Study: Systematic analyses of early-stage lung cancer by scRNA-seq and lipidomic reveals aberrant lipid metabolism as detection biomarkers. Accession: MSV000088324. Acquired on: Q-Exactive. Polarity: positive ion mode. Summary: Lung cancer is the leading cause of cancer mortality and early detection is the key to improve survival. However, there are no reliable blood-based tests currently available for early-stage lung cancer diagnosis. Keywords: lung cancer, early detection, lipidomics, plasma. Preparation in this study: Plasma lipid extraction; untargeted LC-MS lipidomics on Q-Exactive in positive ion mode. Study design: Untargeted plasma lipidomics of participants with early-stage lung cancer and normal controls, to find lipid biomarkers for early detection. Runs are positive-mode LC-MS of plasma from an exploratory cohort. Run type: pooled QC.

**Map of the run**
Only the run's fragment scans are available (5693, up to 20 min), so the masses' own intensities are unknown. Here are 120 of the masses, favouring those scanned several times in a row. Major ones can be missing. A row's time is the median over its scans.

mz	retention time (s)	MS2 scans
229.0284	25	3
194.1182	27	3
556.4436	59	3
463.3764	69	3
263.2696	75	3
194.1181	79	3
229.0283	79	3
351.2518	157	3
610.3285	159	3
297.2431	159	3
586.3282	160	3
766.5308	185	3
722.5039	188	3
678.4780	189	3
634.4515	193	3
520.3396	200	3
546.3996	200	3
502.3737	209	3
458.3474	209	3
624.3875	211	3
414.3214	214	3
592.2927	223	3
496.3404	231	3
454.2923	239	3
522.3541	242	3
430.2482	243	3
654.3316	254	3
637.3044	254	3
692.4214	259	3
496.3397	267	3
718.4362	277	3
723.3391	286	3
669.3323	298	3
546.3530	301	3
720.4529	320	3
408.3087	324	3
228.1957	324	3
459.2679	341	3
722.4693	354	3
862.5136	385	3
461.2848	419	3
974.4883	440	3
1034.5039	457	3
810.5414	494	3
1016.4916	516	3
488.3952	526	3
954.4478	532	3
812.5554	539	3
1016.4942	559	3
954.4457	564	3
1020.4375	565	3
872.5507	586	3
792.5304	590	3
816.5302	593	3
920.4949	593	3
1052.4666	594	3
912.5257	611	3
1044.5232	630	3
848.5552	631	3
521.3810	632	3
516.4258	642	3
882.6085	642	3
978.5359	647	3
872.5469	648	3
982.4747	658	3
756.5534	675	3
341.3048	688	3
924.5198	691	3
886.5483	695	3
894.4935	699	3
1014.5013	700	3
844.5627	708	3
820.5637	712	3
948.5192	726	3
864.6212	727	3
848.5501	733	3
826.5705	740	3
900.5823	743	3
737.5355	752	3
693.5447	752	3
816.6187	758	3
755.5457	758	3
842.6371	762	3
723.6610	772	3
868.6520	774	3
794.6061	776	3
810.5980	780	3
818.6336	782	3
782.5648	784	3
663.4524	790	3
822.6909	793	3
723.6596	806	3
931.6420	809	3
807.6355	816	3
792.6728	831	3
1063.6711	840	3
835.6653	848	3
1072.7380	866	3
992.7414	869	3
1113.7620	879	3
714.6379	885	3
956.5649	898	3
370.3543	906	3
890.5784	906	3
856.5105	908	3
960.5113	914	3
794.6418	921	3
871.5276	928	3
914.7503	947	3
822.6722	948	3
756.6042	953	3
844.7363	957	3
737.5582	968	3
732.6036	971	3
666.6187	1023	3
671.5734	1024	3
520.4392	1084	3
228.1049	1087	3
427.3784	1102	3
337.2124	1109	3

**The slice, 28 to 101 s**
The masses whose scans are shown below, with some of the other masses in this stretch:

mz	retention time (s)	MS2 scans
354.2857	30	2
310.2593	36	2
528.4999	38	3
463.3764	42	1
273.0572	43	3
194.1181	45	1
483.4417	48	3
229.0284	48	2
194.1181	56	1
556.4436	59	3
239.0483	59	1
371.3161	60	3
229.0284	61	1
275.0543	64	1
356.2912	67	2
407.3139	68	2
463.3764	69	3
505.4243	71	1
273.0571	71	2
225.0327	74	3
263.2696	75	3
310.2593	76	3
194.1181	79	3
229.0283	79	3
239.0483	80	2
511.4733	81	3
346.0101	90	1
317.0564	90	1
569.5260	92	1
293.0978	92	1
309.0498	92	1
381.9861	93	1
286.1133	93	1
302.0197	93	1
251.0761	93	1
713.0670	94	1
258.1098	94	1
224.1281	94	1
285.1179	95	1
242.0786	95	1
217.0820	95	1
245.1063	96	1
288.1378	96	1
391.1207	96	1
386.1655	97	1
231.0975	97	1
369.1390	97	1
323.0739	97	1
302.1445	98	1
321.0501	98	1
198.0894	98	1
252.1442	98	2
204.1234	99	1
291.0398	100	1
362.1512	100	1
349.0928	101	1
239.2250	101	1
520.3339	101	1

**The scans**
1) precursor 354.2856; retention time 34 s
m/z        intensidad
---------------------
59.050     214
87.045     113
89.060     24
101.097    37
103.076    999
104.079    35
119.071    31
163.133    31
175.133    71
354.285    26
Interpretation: Likely formula C17H36O6 ([M+NH4]+, ion C17H40NO6+). Confidence 0.95. Class: Organooxygen compounds.
Peak formulas, by exact mass: 59.050 C3H7O+ | 87.045 C4H7O2+ | 103.076 C5H11O2+ | 175.133 C9H19O3+ | 354.285 C17H40NO6+ precursor
Structure candidates for C17H36O6 [M+NH4]+, most likely first: CCCCOCCOCCOCOCCOCCOCCCC, p=0.42 | not listed, p=0.58

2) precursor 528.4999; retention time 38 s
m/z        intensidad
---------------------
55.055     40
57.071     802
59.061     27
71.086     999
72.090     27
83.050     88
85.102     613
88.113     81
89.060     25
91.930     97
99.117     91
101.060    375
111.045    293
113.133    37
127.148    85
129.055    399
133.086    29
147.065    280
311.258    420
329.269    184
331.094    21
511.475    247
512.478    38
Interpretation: Likely formula C32H62O4 ([M+NH4]+, ion C32H66NO4+). Confidence 0.99. Class: Fatty Acyls.
Peak formulas, by exact mass: 57.071 C4H9+ | 71.086 C5H11+ | 83.050 C5H7O+ | 85.102 C6H13+ | 99.117 C7H15+ | 101.060 C5H9O2+ | 111.045 C6H7O2+ | 127.148 C9H19+ | 129.055 C6H9O3+ | 147.065 C6H11O4+ | 329.269 C19H37O4+ | 511.475 C32H63O4+ (NH3 lost)
Structure candidates for C32H62O4 [M+NH4]+, most likely first: bis(11-methyldodecyl) hexanedioate, CC(C)CCCCCCCCCCOC(=O)CCCCC(=O)OCCCCCCCCCCC(C)C, p=0.23 | ditridecyl hexanedioate, CCCCCCCCCCCCCOC(=O)CCCCC(=O)OCCCCCCCCCCCCC, p=0.06 | bis(3-butylnonyl) hexanedioate, CCCCCCC(CCCC)CCOC(=O)CCCCC(=O)OCCC(CCCC)CCCCCC, p=0.05 | not listed, p=0.66

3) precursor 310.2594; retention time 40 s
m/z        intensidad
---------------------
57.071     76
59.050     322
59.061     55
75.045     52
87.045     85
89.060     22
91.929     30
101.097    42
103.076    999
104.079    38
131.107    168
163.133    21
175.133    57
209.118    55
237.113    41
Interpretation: Likely formula C15H32O5 ([M+NH4]+, ion C15H36NO5+). Confidence 0.97. Class: Organooxygen compounds.
Peak formulas, by exact mass: 57.071 C4H9+ | 59.050 C3H7O+ | 75.045 C3H7O2+ | 87.045 C4H7O2+ | 101.097 C6H13O+ | 103.076 C5H11O2+ | 131.107 C7H15O2+
Structure candidates for C15H32O5 [M+NH4]+, most likely first: CCCCOCCOCCOCOCCOCCCC (in silico), p=0.19 | not listed, p=0.81

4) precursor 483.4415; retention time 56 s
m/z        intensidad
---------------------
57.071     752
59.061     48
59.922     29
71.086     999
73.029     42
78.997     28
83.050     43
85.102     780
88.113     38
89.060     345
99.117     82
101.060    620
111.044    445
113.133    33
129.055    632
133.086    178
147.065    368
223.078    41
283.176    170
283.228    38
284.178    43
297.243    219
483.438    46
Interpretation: Likely formula C30H58O4 ([M+H]+, ion C30H59O4+). Confidence 0.97. Class: Fatty Acyls.
Peak formulas, by exact mass: 57.071 C4H9+ | 71.086 C5H11+ | 73.029 C3H5O2+ | 83.050 C5H7O+ | 85.102 C6H13+ | 99.117 C7H15+ | 101.060 C5H9O2+ | 111.044 C6H7O2+ | 129.055 C6H9O3+ | 147.065 C6H11O4+ | 297.243 C18H33O3+ | 483.438 C30H59O4+ precursor
Structure candidates for C30H58O4 [M+H]+, most likely first: bis(10-methylundecyl) hexanedioate, CC(C)CCCCCCCCCOC(=O)CCCCC(=O)OCCCCCCCCCC(C)C, p=0.24 | didodecyl hexanedioate, CCCCCCCCCCCCOC(=O)CCCCC(=O)OCCCCCCCCCCCC, p=0.09 | bis(2-ethyldecyl) hexanedioate, CCCCCCCCC(CC)COC(=O)CCCCC(=O)OCC(CC)CCCCCCCC, p=0.05 | bis(2-butyloctyl) hexanedioate, CCCCCCC(CCCC)COC(=O)CCCCC(=O)OCC(CCCC)CCCCCC, p=0.04 | not listed, p=0.58

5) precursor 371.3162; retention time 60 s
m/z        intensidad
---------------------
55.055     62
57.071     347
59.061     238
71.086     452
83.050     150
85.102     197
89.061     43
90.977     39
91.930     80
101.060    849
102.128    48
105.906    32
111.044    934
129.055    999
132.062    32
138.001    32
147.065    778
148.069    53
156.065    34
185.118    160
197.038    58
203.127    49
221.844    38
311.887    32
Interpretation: C22H42O4, [M+H]+: Di(2-ethylhexyl) adipate or an isomer (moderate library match). CCCCC(CC)COC(=O)CCCCC(=O)OCC(CC)CCCC. Class: Fatty Acyls.
Peak formulas, by exact mass: 55.055 C4H7+ | 57.071 C4H9+ | 71.086 C5H11+ | 83.050 C5H7O+ | 101.060 C5H9O2+ | 111.044 C6H7O2+ | 129.055 C6H9O3+ | 147.065 C6H11O4+

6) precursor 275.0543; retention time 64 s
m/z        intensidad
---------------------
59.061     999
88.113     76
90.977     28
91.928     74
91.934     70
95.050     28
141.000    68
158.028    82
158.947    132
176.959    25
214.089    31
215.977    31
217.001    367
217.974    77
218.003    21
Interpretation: By mass alone: 59.061 C2H7N2+. No formula scored well. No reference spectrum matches.

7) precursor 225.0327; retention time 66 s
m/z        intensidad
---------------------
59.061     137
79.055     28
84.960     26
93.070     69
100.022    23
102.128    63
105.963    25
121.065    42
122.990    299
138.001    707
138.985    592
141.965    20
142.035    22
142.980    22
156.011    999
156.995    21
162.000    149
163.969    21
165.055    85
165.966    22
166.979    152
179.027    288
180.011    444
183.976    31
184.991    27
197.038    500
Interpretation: Formula C9H8N2O3S ([M+H]+), rings plus double bonds: 7. No structure assigned.
Peak formulas, by exact mass: 93.070 C7H9+ | 121.065 C8H9O+ | 138.001 C6H4NOS+ (C3H5NO2 lost) | 156.011 C6H6NO2S+ (C3H3NO lost) | 165.055 C9H9O3+ (N2S lost) | 179.027 C8H7N2OS+ (CH2O2 lost) | 180.011 C8H6NO2S+ (CH3NO lost) | 197.038 C8H9N2O2S+ (CO lost)

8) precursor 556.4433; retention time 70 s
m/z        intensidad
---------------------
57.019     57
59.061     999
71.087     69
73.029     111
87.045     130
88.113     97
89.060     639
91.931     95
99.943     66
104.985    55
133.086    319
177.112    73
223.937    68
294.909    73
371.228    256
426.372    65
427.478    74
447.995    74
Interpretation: Ion formula probably C28H62NO9+. Confidence 0.75.
Peak formulas, by exact mass: 71.087 C5H11+ | 73.029 C3H5O2+ | 87.045 C4H7O2+ | 89.060 C4H9O2+ | 133.086 C6H13O3+ | 177.112 C8H17O4+ | 371.228 C16H35O9+

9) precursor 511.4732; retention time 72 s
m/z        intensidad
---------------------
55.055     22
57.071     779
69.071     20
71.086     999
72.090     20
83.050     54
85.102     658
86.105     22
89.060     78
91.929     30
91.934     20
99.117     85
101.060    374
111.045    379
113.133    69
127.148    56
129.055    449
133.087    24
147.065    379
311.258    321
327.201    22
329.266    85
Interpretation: The ion is C32H63O4+. Confidence 0.99. Class: Fatty Acyls.
Peak formulas, by exact mass: 57.071 C4H9+ | 71.086 C5H11+ | 83.050 C5H7O+ | 85.102 C6H13+ | 99.117 C7H15+ | 101.060 C5H9O2+ | 111.045 C6H7O2+ | 113.133 C8H17+ | 127.148 C9H19+ | 129.055 C6H9O3+ | 147.065 C6H11O4+ | 311.258 C19H35O3+

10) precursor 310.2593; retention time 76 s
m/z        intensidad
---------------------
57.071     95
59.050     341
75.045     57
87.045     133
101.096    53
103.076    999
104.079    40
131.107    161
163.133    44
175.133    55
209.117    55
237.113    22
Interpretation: Likely formula C15H32O5 ([M+NH4]+, ion C15H36NO5+). Confidence 0.97. Class: Organooxygen compounds.
Peak formulas, by exact mass: 57.071 C4H9+ | 59.050 C3H7O+ | 75.045 C3H7O2+ | 87.045 C4H7O2+ | 101.096 C6H13O+ | 103.076 C5H11O2+ | 131.107 C7H15O2+ | 163.133 C8H19O3+
Structure candidates for C15H32O5 [M+NH4]+, most likely first: CCCCOCCOCCOCOCCOCCCC (in silico), p=0.19 | not listed, p=0.81

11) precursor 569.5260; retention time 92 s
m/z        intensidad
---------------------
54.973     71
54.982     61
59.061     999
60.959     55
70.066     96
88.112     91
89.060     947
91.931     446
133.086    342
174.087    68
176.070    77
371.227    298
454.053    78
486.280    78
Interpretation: The ion is C34H69N2O4+. Another ion of the same compound would help confirm this. Confidence 0.95.
Peak formulas, by exact mass: 59.061 C2H7N2+ | 70.066 C4H8N+ | 88.112 C5H14N+

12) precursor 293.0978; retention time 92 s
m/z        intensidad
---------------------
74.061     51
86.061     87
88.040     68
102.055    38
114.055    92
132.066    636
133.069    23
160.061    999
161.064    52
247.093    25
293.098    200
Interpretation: [M+H]+ of EDTA (C10H16N2O8); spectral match. O=C(O)CN(CCN(CC(=O)O)CC(=O)O)CC(=O)O. Compound class: Organic acids and derivatives > Carboxylic acids and derivatives.
Peak formulas, by exact mass: 74.061 C3H8NO+ | 86.061 C4H8NO+ | 88.040 C3H6NO2+ | 102.055 C4H8NO2+ | 114.055 C5H8NO2+ | 132.066 C5H10NO3+ | 160.061 C6H10NO4+ (piece *CCN(CC(=O)O)CC(=O)O) | 247.093 C9H15N2O6+ (CH2O2 lost) | 293.098 C10H17N2O8+ precursor

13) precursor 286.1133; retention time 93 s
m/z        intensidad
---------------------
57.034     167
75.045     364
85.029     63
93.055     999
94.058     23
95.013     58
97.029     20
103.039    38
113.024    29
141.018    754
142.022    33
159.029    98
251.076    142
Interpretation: Likely formula C9H16O9 ([M+NH4]+, ion C9H20NO9+). Confidence 0.97.
Peak formulas, by exact mass: 57.034 C3H5O+ | 75.045 C3H7O2+ | 85.029 C4H5O2+ | 93.055 C3H9O3+ | 95.013 C5H3O2+ | 141.018 C6H5O4+ | 159.029 C6H7O5+ | 251.076 C9H15O8+ (H2O + NH3 lost)

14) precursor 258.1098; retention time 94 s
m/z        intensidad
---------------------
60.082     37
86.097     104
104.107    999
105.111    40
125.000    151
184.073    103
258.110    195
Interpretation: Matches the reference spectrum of Glycero-3-phosphocholine. Formula C8H21NO6P, ion [M]+, structure C[N+](C)(C)CCOP(=O)(O)OCC(O)CO.
Peak formulas, by exact mass: 60.082 C3H10N+ | 86.097 C5H12N+ | 104.107 C5H14NO+ | 125.000 C2H6O4P+ | 258.110 C8H21NO6P+ precursor

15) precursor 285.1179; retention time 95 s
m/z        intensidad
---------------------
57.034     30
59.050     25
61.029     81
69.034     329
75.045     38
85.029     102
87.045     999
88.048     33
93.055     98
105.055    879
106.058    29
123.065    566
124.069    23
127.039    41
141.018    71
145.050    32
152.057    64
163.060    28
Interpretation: Likely formula C10H20O9 ([M+H]+, ion C10H21O9+). Confidence 0.99.
Peak formulas, by exact mass: 61.029 C2H5O2+ | 69.034 C4H5O+ | 85.029 C4H5O2+ | 87.045 C4H7O2+ | 93.055 C3H9O3+ | 105.055 C4H9O3+ | 123.065 C4H11O4+ | 127.039 C6H7O3+ | 141.018 C6H5O4+
Structure candidates for C10H20O9 [M+H]+, most likely first: 1-o-beta-d-mannopyranosyl-d-erythritol, OCC(O)C(O)COC1OC(CO)C(O)C(O)C1O, p=0.18 | OCC(O)C(CO)OC1OC(CO)C(O)C(O)C1O, p=0.07 | OCC1OC(OCC(O)(CO)CO)C(O)C(O)C1O, p=0.05 | not listed, p=0.70

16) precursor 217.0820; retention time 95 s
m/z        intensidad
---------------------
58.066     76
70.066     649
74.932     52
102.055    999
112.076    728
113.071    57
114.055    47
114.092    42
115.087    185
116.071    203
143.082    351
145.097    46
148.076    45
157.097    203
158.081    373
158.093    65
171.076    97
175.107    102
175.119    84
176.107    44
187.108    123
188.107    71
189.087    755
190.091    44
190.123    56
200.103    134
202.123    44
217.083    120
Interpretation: Likely formula C8H12N2O5 ([M+H]+, ion C8H13N2O5+). Confidence 0.79. Class: Carboxylic acids and derivatives.
Peak formulas, by exact mass: 58.066 C3H8N+ | 70.066 C4H8N+ | 102.055 C4H8NO2+ | 112.076 C6H10NO+ | 113.071 C5H9N2O+ | 114.055 C5H8NO2+ | 114.092 C6H12NO+ | 115.087 C5H11N2O+ | 116.071 C5H10NO2+ | 143.082 C6H11N2O2+ (C2H2O3 lost) | 145.097 C6H13N2O2+ (C2O3 lost) | 158.081 C7H12NO3+ (CHNO2 lost) | 171.076 C7H11N2O3+ (CH2O2 lost) | 189.087 C7H13N2O4+ (CO lost) | 217.083 C8H13N2O5+ precursor
Structure candidates, most likely first: Ethylenediaminetriacetic acid, O=C(O)CNCCN(CC(=O)O)CC(=O)O as [M+H-H2O]+, p=0.06 | 2-[4-(carboxymethyl)-3-oxopiperazin-1-yl]acetic acid, O=C(O)CN1CCN(CC(=O)O)C(=O)C1 as [M+H]+, p=0.04 | not listed, p=0.90

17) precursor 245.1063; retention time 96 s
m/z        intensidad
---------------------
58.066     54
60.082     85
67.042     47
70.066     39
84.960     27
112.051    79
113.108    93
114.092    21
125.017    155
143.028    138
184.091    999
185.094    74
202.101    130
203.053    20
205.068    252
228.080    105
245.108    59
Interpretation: Ion formula probably C9H17N4O2S+. Confidence 0.76.
Peak formulas, by exact mass: 58.066 C3H8N+ | 60.082 C3H10N+ | 112.051 C4H6N3O+ | 113.108 C6H13N2+ | 125.017 C5H5N2S+ | 143.028 C5H7N2OS+ | 184.091 C8H14N3S+ (CH3NO2 lost) | 202.101 C8H16N3OS+ (HNCO lost) | 228.080 C9H14N3O2S+ (NH3 lost) | 245.108 C9H17N4O2S+ precursor

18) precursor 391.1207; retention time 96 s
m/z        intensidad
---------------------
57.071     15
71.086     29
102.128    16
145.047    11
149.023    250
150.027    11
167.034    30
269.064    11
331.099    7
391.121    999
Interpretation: Likely formula C14H24O11 ([M+Na]+, ion C14H24NaO11+). Another ion of the same compound would help confirm this. Confidence 0.92.
Peak formulas, by exact mass: 57.071 C4H9+ | 71.086 C5H11+ | 145.047 C4H10NaO4+ | 149.023 C8H5O3+ | 167.034 C8H7O4+ | 269.064 C10H14NaO7+ | 391.121 C14H24NaO11+ precursor

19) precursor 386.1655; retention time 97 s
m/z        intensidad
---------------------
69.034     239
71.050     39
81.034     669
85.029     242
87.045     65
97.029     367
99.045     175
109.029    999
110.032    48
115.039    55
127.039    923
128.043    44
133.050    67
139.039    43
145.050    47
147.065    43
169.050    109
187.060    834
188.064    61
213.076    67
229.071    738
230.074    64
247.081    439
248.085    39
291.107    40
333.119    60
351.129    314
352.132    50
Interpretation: Elutes with scan 18, and together they fit one molecule, C14H24O11, as [M+Na]+ there and [M+NH4]+ here. So this ion is probably C14H28NO11+.
Peak formulas, by exact mass: 69.034 C4H5O+ | 81.034 C5H5O+ | 85.029 C4H5O2+ | 87.045 C4H7O2+ | 97.029 C5H5O2+ | 99.045 C5H7O2+ | 109.029 C6H5O2+ | 115.039 C5H7O3+ | 127.039 C6H7O3+ | 133.050 C5H9O4+ | 139.039 C7H7O3+ | 145.050 C6H9O4+ | 147.065 C6H11O4+ | 169.050 C8H9O4+ | 187.060 C8H11O5+ | 333.119 C14H21O9+ (2 H2O + NH3 lost) | 351.129 C14H23O10+ (H2O + NH3 lost)
Structure candidates for C14H24O11 [M+NH4]+, most likely first: CC(=O)OCC1OC(OCC(O)C(O)CO)C(O)C(O)C1OC(C)=O, p=0.14 | not listed, p=0.86

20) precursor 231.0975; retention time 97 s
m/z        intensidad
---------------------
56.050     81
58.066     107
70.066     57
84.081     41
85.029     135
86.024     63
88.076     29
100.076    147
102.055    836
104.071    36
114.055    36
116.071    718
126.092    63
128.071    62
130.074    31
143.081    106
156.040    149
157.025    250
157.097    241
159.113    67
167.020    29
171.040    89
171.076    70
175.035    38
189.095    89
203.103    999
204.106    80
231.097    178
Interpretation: Likely formula C9H14N2O5 ([M+H]+, ion C9H15N2O5+). Confidence 0.94. Class: Carboxylic acids and derivatives.
Peak formulas, by exact mass: 56.050 C3H6N+ | 58.066 C3H8N+ | 70.066 C4H8N+ | 84.081 C5H10N+ | 85.029 C4H5O2+ | 86.024 C3H4NO2+ | 100.076 C5H10NO+ | 102.055 C4H8NO2+ | 116.071 C5H10NO2+ | 126.092 C7H12NO+ | 128.071 C6H10NO2+ | 143.081 C6H11N2O2+ (C3H4O3 lost) | 157.025 C5H5N2O4+ (C4H10O lost) | 157.097 C7H13N2O2+ (C2H2O3 lost) | 159.113 C7H15N2O2+ (C2O3 lost) | 171.040 C6H7N2O4+ (C3H8O lost) | 171.076 C7H11N2O3+ (C2H4O2 lost) | 203.103 C8H15N2O4+ (CO lost) | 231.097 C9H15N2O5+ precursor

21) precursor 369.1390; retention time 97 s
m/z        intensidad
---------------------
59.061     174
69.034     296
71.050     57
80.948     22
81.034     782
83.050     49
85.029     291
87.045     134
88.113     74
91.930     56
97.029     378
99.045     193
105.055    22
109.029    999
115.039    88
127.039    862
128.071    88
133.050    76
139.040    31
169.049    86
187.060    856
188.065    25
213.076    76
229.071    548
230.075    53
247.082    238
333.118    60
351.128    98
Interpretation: Elutes with scan 18, and the two masses fit one molecule, C14H24O11, as [M+Na]+ there and [M+H]+ here. That would make the ion C14H25O11+.
Peak formulas, by exact mass: 69.034 C4H5O+ | 71.050 C4H7O+ | 81.034 C5H5O+ | 83.050 C5H7O+ | 85.029 C4H5O2+ | 87.045 C4H7O2+ | 97.029 C5H5O2+ | 99.045 C5H7O2+ | 109.029 C6H5O2+ | 115.039 C5H7O3+ | 127.039 C6H7O3+ | 133.050 C5H9O4+ | 169.049 C8H9O4+ | 187.060 C8H11O5+ | 247.082 C10H15O7+ | 333.118 C14H21O9+ (2 H2O lost)

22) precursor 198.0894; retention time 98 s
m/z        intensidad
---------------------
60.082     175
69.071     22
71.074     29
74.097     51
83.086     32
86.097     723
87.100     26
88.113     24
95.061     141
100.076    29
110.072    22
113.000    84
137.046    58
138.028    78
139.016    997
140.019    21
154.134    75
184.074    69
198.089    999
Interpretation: The ion is C6H17NO4P+. Confidence 1.00.
Peak formulas, by exact mass: 60.082 C3H10N+ | 74.097 C4H12N+ | 86.097 C5H12N+ | 113.000 CH6O4P+ (C5H11N lost) | 139.016 C3H8O4P+ (C3H9N lost) | 198.089 C6H17NO4P+ precursor

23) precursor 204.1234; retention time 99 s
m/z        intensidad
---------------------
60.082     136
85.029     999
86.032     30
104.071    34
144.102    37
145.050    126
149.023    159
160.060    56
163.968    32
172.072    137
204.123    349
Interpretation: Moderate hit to Acetylcarnitine, CC(=O)OC(CC(=O)O)C[N+](C)(C)C; C9H18NO4 as [M]+. The formula is firmer than the structure.
Peak formulas, by exact mass: 60.082 C3H10N+ | 85.029 C4H5O2+ | 144.102 C7H14NO2+ (C2H4O2 lost) | 145.050 C6H9O4+ (C3H9N lost) | 204.123 C9H18NO4+ precursor

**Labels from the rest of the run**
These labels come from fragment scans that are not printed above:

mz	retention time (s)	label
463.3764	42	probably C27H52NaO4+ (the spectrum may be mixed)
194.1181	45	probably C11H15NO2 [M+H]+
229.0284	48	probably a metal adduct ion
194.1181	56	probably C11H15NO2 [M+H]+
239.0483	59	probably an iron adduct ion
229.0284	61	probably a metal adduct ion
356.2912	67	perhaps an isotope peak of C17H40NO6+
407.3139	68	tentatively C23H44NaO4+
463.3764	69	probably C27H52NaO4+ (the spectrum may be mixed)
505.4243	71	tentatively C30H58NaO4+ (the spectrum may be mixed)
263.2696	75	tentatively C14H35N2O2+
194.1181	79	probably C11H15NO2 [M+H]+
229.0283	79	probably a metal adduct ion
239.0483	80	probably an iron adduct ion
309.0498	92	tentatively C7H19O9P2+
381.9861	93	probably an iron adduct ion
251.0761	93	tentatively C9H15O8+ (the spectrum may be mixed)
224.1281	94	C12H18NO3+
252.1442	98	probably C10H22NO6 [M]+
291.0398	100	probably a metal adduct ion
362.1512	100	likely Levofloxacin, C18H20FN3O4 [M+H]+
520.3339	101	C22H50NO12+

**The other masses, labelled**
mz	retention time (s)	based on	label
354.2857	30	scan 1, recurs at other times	probably C17H36O6 [M+NH4]+ (perhaps background, or a peak's tail)
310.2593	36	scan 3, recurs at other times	probably C15H32O5 [M+NH4]+ (perhaps background, or a peak's tail)
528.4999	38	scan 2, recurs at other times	probably C32H62O4 [M+NH4]+ (perhaps background, or a peak's tail)
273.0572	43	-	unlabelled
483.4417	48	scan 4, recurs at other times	probably C30H58O4 [M+H]+ (perhaps background, or a peak's tail)
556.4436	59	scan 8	tentatively C28H62NO9+
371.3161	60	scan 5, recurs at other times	tentatively Di(2-ethylhexyl) adipate or an isomer, C22H42O4 [M+H]+, usually a lab contaminant (perhaps background, or a peak's tail)
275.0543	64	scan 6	unlabelled
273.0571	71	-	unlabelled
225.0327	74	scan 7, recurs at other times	probably C9H8N2O3S [M+H]+ (perhaps background, or a peak's tail)
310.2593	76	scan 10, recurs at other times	probably C15H32O5 [M+NH4]+ (perhaps background, or a peak's tail)
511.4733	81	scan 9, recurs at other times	C32H63O4+ (perhaps background, or a peak's tail)
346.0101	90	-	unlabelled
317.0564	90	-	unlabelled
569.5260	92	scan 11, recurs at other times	probably C34H69N2O4+ (perhaps background, or a peak's tail)
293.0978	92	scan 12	putatively EDTA, C10H16N2O8 [M+H]+, usually a lab contaminant
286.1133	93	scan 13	probably C9H16O9 [M+NH4]+
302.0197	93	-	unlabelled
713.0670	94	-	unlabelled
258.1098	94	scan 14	putatively Glycero-3-phosphocholine, C8H21NO6P [M]+
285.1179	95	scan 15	probably C10H20O9 [M+H]+
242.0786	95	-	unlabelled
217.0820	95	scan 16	probably C8H12N2O5 [M+H]+
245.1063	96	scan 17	tentatively C9H17N4O2S+
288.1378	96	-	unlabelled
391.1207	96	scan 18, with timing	probably [M+Na]+ of the molecule that gives 369.1390 (C14H24O11)
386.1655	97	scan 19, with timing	probably [M+NH4]+ of the molecule that gives 369.1390 (C14H24O11)
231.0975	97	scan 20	probably C9H14N2O5 [M+H]+
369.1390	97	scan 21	probably C14H24O11 [M+H]+
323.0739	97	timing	probably [M+K]+ of the molecule that gives 285.1179 (C10H20O9)
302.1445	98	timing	probably [M+NH4]+ of the molecule that gives 285.1179 (C10H20O9)
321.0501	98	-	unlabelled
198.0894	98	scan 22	C6H17NO4P+
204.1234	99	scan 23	tentatively Acetylcarnitine or an isomer, C9H18NO4 [M]+
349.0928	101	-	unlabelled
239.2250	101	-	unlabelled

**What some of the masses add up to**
- At 95 s, 3 masses probably come from one molecule, C10H20O9: 285.1179 [M+H]+, 302.1445 [M+NH4]+ and 323.0739 [M+K]+.
- At 97 s, 3 masses probably come from one molecule, C14H24O11: 369.1390 [M+H]+, 391.1207 [M+Na]+ and 386.1655 [M+NH4]+.